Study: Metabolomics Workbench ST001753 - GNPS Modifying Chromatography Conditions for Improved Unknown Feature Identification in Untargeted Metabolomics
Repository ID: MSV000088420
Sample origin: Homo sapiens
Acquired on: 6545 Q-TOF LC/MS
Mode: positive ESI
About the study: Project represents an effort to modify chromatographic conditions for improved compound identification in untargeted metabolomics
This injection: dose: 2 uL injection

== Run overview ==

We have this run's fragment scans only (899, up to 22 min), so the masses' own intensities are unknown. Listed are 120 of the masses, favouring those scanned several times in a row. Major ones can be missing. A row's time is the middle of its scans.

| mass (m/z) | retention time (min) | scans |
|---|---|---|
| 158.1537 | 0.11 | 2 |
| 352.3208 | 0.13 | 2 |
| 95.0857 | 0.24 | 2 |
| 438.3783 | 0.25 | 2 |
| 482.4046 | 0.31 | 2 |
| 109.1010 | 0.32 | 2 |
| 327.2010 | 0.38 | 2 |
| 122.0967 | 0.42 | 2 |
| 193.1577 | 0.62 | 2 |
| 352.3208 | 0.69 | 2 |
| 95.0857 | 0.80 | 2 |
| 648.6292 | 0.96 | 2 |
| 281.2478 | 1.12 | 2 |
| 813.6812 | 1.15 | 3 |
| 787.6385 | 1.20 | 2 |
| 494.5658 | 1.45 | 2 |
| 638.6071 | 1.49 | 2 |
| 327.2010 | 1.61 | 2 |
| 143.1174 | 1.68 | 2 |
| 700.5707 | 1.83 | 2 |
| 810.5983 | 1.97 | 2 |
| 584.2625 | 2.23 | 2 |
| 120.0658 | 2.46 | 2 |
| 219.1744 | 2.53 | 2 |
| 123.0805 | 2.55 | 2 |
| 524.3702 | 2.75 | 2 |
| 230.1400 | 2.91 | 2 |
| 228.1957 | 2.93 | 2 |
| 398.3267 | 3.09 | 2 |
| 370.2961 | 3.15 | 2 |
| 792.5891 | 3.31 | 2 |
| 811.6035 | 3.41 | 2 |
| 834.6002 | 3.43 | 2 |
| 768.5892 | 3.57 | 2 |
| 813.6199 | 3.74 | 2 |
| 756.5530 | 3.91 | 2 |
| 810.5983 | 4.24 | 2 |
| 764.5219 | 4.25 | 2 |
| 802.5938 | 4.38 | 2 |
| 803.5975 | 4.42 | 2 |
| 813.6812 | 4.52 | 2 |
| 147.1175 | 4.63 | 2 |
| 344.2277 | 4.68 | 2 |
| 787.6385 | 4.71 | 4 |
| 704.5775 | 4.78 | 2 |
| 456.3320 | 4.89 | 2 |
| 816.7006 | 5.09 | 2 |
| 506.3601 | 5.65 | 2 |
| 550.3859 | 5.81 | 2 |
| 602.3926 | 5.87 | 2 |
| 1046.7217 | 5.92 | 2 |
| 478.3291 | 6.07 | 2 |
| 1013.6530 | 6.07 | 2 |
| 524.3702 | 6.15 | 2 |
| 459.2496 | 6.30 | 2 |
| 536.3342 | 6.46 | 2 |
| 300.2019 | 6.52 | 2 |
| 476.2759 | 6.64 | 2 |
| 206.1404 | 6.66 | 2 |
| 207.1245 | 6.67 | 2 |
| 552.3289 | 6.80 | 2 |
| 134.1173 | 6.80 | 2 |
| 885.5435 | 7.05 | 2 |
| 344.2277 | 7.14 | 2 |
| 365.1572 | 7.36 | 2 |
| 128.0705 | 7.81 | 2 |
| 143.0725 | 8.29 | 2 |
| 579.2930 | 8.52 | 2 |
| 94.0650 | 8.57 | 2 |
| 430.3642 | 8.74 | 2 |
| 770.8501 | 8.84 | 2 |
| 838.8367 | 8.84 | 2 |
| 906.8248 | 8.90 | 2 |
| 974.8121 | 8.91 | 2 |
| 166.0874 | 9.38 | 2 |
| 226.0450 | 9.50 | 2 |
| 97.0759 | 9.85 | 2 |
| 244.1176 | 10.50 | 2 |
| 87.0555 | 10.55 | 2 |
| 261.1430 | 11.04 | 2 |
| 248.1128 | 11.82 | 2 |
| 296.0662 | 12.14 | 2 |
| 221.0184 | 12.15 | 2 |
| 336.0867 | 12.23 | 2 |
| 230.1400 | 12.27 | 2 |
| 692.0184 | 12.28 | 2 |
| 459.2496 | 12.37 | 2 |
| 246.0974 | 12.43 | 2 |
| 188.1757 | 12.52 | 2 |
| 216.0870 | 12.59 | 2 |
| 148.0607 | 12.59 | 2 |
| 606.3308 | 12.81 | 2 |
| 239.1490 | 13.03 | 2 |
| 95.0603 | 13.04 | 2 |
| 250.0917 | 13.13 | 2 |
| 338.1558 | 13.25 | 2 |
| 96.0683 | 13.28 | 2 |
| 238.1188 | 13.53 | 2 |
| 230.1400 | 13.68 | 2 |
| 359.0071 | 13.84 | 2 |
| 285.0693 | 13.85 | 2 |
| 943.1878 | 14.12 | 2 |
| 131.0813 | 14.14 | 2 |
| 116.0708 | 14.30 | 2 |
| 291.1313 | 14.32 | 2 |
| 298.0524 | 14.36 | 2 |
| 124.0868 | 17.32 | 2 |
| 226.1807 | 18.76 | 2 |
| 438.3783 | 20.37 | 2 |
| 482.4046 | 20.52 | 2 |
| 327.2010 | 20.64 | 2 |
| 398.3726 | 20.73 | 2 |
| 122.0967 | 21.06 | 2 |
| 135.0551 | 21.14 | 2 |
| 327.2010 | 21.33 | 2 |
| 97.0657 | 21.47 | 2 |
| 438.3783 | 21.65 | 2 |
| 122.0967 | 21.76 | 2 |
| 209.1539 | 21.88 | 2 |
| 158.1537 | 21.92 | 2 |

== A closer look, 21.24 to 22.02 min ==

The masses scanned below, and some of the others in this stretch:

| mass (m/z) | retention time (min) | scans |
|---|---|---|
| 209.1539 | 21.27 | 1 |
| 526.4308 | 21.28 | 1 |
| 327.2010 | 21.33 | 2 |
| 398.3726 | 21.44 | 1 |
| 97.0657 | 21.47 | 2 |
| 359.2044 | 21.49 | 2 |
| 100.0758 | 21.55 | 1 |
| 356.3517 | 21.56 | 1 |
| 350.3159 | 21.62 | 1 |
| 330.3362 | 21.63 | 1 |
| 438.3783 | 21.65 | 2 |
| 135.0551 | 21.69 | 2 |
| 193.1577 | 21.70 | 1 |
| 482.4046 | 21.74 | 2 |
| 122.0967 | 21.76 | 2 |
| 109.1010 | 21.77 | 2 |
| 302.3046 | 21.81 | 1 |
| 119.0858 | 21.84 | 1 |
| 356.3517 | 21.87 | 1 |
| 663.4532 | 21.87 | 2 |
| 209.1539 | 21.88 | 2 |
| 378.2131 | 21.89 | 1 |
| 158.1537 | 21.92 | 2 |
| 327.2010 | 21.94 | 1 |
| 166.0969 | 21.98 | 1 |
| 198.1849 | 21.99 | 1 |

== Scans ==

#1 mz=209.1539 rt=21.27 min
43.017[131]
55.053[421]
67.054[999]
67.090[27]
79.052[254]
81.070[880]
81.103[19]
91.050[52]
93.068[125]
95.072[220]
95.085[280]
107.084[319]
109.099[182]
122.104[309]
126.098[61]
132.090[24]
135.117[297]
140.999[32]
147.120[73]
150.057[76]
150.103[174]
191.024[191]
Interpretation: Best ion formula, uncertain: C13H21O2+. This spectrum alone may not be enough to confirm it.
Peak formulas, by exact mass:
  43.017: C2H3O+
  67.054: C5H7+
  81.070: C6H9+
  95.085: C7H11+
  135.117: C10H15+ loss of C3H6O2
  150.103: C10H14O+•

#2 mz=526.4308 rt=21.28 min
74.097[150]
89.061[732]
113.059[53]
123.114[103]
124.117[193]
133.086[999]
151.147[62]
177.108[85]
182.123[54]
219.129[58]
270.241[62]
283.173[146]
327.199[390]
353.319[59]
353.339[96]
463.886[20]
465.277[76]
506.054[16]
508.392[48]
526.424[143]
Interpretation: Best ion formula, uncertain: C27H60NO8+. This spectrum alone may not be enough to confirm it.
Peak formulas, by exact mass:
  151.147: C11H19+
Structure candidates for C27H56O8 [M+NH4]+, most likely first:
  0.11 CCCCCCCCCCCCCOCCOCCOCCOCCOCCOCCOCCO
  0.09 CC(C)CCCCCCCCCCOCCOCCOCCOCCOCCOCCOCCO
  0.80 something else

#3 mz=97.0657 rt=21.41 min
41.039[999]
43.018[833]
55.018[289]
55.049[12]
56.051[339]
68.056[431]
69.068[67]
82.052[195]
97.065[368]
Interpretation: Best ion formula, uncertain: C6H9O+.
Peak formulas, by exact mass:
  41.039: C3H5+ loss of C3H4O
  43.018: C2H3O+ loss of C4H6
  55.018: C3H3O+ loss of C3H6
  97.065: C6H9O+ precursor

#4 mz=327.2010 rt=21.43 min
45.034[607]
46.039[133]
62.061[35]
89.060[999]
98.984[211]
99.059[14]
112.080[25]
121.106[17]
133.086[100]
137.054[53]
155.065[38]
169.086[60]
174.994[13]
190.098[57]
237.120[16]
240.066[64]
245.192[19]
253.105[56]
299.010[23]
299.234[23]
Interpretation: Tentatively heptaethylene glycol, OCCOCCOCCOCCOCCOCCOCCO (C14H30O8, [M+H]+). This scan alone may not settle the call.
Peak formulas, by exact mass:
  45.034: C2H5O+
  89.060: C4H9O2+
  133.086: C6H13O3+
  169.086: C9H13O3+
Structure candidates for C14H30O8 [M+H]+, most likely first:
  0.66 heptaethylene glycol, OCCOCCOCCOCCOCCOCCOCCO
  0.34 something else

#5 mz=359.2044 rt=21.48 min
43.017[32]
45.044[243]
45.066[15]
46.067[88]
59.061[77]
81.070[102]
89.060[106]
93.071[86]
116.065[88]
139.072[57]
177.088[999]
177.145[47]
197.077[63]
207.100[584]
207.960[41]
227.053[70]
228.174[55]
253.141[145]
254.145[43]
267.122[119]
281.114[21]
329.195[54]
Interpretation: Low-mass fragments fit 89.060 C4H9O2+, 81.070 C6H9+.

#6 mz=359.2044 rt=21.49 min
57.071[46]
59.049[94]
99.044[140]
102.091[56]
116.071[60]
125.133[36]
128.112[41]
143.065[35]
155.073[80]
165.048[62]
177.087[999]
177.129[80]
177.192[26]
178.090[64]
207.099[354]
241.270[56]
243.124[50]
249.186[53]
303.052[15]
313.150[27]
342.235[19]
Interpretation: Low-mass fragments fit 116.071 C5H10NO2+, 102.091 C5H12NO+, 99.044 C5H7O2+, 59.049 C3H7O+.

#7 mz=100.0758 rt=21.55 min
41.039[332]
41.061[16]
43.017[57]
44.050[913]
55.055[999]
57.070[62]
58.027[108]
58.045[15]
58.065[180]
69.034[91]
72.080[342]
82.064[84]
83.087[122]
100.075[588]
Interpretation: C5H10NO+; most likely C5H9NO as [M+H]+. No structure assigned.
Peak formulas, by exact mass:
  41.039: C3H5+ loss of C2H5NO
  43.017: C2H3O+ loss of C3H7N
  44.050: C2H6N+ loss of C3H4O
  55.055: C4H7+ loss of CH3NO
  57.070: C4H9+ loss of HNCO
  58.065: C3H8N+ loss of C2H2O
  69.034: C4H5O+ loss of CH5N
  72.080: C4H10N+ loss of CO
  100.075: C5H10NO+ precursor

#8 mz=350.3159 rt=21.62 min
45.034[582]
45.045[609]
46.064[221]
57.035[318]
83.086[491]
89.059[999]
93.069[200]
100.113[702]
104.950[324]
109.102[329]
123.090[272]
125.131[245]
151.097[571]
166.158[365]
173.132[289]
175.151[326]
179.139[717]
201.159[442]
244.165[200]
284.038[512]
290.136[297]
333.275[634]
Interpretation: Low-mass fragments fit 109.102 C8H13+, 83.086 C6H11+, 45.034 C2H5O+.

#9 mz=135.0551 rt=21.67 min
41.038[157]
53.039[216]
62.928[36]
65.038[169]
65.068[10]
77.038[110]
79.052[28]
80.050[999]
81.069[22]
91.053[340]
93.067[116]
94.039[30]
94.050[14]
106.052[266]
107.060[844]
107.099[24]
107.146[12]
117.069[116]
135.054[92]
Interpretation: C7H7N2O+; most likely C7H6N2O as [M+H]+. No structure assigned.
Peak formulas, by exact mass:
  41.038: C3H5+ loss of C4H2N2O
  53.039: C4H5+ loss of C3H2N2O
  65.038: C5H5+ loss of C2H2N2O
  77.038: C6H5+ loss of CH2N2O
  80.050: C5H6N+ loss of C2HNO
  106.052: C6H6N2+•
  107.060: C6H7N2+ loss of CO

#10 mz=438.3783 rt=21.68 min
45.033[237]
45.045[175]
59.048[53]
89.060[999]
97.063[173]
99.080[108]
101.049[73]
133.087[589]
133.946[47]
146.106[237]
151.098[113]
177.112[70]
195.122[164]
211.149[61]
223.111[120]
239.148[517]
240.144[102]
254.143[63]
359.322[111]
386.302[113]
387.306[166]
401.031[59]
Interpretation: C23H52NO6+; most likely C23H48O6 as [M+NH4]+. No structure assigned.
Peak formulas, by exact mass:
  45.033: C2H5O+
  59.048: C3H7O+
  99.080: C6H11O+
  195.122: C8H19O5+
  239.148: C10H23O6+
  240.144: C9H22NO6+
Structure candidates for C23H48O6 [M+NH4]+, most likely first:
  0.38 2-[2-[2-[2-(2-tridecoxyethoxy)ethoxy]ethoxy]ethoxy]ethanol, CCCCCCCCCCCCCOCCOCCOCCOCCOCCO
  0.05 CCCCCCCCOCCOCCOCCOCCOCCOCCCCC
  0.57 something else

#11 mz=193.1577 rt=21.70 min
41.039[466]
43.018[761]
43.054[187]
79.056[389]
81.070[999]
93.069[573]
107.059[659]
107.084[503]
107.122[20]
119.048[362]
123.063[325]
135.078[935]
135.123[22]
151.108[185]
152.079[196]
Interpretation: Low-mass fragments fit 81.070 C6H9+, 43.054 C3H7+, 43.018 C2H3O+, 41.039 C3H5+.

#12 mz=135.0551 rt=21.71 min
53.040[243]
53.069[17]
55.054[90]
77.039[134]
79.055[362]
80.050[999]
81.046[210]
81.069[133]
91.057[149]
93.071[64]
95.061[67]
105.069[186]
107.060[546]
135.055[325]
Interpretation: C7H7N2O+; most likely C7H6N2O as [M+H]+. No structure assigned.
Peak formulas, by exact mass:
  77.039: C6H5+ loss of CH2N2O
  79.055: C6H7+ loss of CN2O
  80.050: C5H6N+ loss of C2HNO
  81.046: C4H5N2+ loss of C3H2O
  107.060: C6H7N2+ loss of CO
  135.055: C7H7N2O+ precursor

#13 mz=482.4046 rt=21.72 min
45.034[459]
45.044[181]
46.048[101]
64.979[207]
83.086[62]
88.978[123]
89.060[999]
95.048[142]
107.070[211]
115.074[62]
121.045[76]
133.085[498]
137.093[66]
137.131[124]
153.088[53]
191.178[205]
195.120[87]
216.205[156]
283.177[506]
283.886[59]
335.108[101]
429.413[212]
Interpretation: C25H56NO7+; most likely C25H52O7 as [M+NH4]+. No structure assigned. This scan alone may not settle the call.
Peak formulas, by exact mass:
  45.034: C2H5O+
  83.086: C6H11+
  107.070: C4H11O3+
Structure candidates for C25H52O7 [M+NH4]+, most likely first:
  0.09 CCCCCCCCCCCCCOCCOCCOCCOCCOCCOCCO
  0.05 CCCCCCCCCCCC(C)OCCOCCOCCOCCOCCOCCO (in silico)
  0.86 something else

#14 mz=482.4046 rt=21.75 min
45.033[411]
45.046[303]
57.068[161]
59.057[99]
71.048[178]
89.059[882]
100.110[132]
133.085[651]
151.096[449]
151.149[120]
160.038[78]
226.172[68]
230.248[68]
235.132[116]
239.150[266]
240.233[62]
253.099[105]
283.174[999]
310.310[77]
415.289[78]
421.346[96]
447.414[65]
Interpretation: C25H56NO7+; most likely C25H52O7 as [M+NH4]+. No structure assigned. This scan alone may not settle the call.
Peak formulas, by exact mass:
  45.033: C2H5O+
  71.048: C4H7O+
  151.096: C6H15O4+
  230.248: C14H32NO+
  239.150: C10H23O6+
  283.174: C12H27O7+
Structure candidates for C25H52O7 [M+NH4]+, most likely first:
  0.09 CCCCCCCCCCCCCOCCOCCOCCOCCOCCOCCO
  0.05 CCCCCCCCCCCC(C)OCCOCCOCCOCCOCCOCCO (in silico)
  0.86 something else

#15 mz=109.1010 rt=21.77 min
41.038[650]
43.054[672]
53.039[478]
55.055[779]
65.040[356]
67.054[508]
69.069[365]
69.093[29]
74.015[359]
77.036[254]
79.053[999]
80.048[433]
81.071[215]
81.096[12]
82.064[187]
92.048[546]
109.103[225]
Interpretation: Ion formula C8H13+; adduct and structure open. May be an in-source fragment.
Peak formulas, by exact mass:
  41.038: C3H5+ loss of C5H8
  43.054: C3H7+ loss of C5H6
  53.039: C4H5+ loss of C4H8
  67.054: C5H7+ loss of C3H6
  69.069: C5H9+ loss of C3H4
  79.053: C6H7+ loss of C2H6

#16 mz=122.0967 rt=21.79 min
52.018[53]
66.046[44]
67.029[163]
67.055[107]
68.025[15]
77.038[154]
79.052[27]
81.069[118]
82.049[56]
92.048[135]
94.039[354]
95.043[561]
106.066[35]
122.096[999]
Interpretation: C8H12N+; most likely C8H11N as [M+H]+. No structure assigned.

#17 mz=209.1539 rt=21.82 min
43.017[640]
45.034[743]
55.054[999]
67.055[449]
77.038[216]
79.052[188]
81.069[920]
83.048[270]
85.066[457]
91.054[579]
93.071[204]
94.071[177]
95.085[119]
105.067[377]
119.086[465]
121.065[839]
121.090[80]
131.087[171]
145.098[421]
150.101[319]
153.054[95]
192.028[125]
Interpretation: Ion formula C13H21O2+; adduct and structure open.
Peak formulas, by exact mass:
  43.017: C2H3O+
  45.034: C2H5O+
  55.054: C4H7+
  77.038: C6H5+
  81.069: C6H9+
  91.054: C7H7+
  93.071: C7H9+
  95.085: C7H11+
  119.086: C9H11+ loss of C4H10O2
  121.065: C8H9O+ loss of C5H12O

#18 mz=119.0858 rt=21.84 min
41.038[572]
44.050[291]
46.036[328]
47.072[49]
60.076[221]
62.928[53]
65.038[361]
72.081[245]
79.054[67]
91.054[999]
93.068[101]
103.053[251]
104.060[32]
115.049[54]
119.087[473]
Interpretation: Ion formula C9H11+; adduct and structure open. May be an in-source fragment.
Peak formulas, by exact mass:
  41.038: C3H5+ loss of C6H6
  65.038: C5H5+ loss of C4H6
  79.054: C6H7+ loss of C3H4
  91.054: C7H7+ loss of C2H4
  119.087: C9H11+ precursor

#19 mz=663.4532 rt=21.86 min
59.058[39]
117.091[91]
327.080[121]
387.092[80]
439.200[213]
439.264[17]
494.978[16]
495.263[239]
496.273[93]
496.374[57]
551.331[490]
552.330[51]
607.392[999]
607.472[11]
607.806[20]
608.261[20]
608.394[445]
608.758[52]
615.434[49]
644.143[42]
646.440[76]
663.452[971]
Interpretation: Ion formula C42H64O4P+; adduct and structure open. This scan alone may not settle the call.

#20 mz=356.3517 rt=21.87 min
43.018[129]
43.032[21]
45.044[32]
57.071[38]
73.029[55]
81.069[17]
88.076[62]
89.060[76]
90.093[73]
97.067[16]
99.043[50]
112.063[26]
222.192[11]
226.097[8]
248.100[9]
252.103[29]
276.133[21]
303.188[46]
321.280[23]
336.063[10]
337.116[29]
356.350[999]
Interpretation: Low-mass fragments fit 89.060 C4H9O2+, 43.018 C2H3O+. Commonly read as 89.060 (polyethylene glycol unit), though other structures fit.

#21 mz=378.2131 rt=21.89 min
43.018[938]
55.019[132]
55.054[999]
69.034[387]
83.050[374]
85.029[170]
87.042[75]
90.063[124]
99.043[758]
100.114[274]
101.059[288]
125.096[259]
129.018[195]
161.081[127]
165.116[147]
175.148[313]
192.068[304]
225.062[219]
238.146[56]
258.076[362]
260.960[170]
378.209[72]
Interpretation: Low-mass fragments fit 161.081 C7H13O4+, 129.018 C5H5O4+, 125.096 C8H13O+, 43.018 C2H3O+.

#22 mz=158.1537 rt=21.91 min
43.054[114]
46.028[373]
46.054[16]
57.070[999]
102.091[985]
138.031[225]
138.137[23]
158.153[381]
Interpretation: C9H20NO+; most likely C9H19NO as [M+H]+. No structure assigned.
Peak formulas, by exact mass:
  43.054: C3H7+
  46.028: CH4NO+
  57.070: C4H9+
  102.091: C5H12NO+ loss of C4H8
  158.153: C9H20NO+ precursor

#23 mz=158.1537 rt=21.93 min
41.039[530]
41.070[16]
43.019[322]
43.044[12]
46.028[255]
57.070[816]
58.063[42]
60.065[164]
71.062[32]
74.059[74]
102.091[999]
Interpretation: C9H20NO+; most likely C9H19NO as [M+H]+. No structure assigned. Likely class: Carboxylic acids and derivatives.
Peak formulas, by exact mass:
  41.039: C3H5+
  43.019: C2H3O+
  46.028: CH4NO+
  57.070: C4H9+
  102.091: C5H12NO+ loss of C4H8

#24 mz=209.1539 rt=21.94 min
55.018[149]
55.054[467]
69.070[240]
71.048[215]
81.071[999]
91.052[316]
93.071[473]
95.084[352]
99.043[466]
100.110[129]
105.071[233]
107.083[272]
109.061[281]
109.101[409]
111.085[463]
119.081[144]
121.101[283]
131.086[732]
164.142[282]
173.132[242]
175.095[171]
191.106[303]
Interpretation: Ion formula C13H21O2+; adduct and structure open.
Peak formulas, by exact mass:
  55.018: C3H3O+
  55.054: C4H7+
  69.070: C5H9+
  81.071: C6H9+
  93.071: C7H9+
  99.043: C5H7O2+
  105.071: C8H9+
  109.101: C8H13+
  121.101: C9H13+ loss of C4H8O2
  131.086: C10H11+
  173.132: C13H17+ loss of 2 H2O

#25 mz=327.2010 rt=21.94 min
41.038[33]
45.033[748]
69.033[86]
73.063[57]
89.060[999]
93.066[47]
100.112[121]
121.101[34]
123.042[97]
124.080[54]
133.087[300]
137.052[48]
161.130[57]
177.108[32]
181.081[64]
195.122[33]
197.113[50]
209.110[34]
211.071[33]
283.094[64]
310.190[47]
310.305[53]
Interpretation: Tentatively heptaethylene glycol, OCCOCCOCCOCCOCCOCCOCCO (C14H30O8, [M+H]+). Another ion of the same compound would help confirm this.
Peak formulas, by exact mass:
  45.033: C2H5O+
  69.033: C4H5O+
  89.060: C4H9O2+

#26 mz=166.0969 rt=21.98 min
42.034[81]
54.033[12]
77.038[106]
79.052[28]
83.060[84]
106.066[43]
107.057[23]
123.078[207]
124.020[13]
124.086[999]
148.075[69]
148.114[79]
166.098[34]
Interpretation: Tentative formulas, best first: C8H12N3O+ 0.09. Neutral losses: C2H2O to 124.086. Low-mass fragments fit 124.086 C6H10N3+, 83.060 C4H7N2+, 42.034 C2H4N+.

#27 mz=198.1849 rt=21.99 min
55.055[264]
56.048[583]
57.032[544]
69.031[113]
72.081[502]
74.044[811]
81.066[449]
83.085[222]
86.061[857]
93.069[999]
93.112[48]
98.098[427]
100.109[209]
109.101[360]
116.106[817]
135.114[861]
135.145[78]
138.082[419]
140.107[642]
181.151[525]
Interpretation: Best ion formula, uncertain: C12H24NO+.

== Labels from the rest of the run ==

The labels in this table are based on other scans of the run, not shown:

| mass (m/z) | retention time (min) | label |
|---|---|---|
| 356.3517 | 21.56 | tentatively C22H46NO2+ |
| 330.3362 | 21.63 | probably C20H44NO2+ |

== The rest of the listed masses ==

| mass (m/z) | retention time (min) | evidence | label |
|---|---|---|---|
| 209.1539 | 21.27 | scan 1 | tentatively C13H21O2+ |
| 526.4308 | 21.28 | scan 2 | tentatively C27H60NO8+ |
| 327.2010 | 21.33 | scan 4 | tentatively heptaethylene glycol, C14H30O8 [M+H]+, usually a lab contaminant |
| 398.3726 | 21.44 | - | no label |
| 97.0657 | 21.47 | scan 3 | tentatively C6H9O+ |
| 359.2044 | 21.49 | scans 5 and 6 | no label |
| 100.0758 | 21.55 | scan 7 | probably C5H9NO [M+H]+ |
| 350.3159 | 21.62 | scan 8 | no label |
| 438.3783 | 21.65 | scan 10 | probably C23H48O6 [M+NH4]+ |
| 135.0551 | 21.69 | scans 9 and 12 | probably C7H6N2O [M+H]+ |
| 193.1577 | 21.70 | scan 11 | no label |
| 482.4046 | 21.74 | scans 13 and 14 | probably C25H52O7 [M+NH4]+ |
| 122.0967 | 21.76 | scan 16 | probably C8H11N [M+H]+ |
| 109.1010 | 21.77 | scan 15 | probably C8H13+ |
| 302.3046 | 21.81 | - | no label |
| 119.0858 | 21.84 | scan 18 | probably C9H11+ |
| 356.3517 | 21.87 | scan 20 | no label |
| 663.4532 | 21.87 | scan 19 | probably C42H64O4P+ |
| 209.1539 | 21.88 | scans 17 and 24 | C13H21O2+ |
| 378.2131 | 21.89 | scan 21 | no label |
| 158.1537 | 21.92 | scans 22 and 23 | probably C9H19NO [M+H]+ |
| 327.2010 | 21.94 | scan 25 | tentatively heptaethylene glycol, C14H30O8 [M+H]+, usually a lab contaminant |
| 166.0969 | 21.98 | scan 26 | no label |
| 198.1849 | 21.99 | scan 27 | tentatively C12H24NO+ |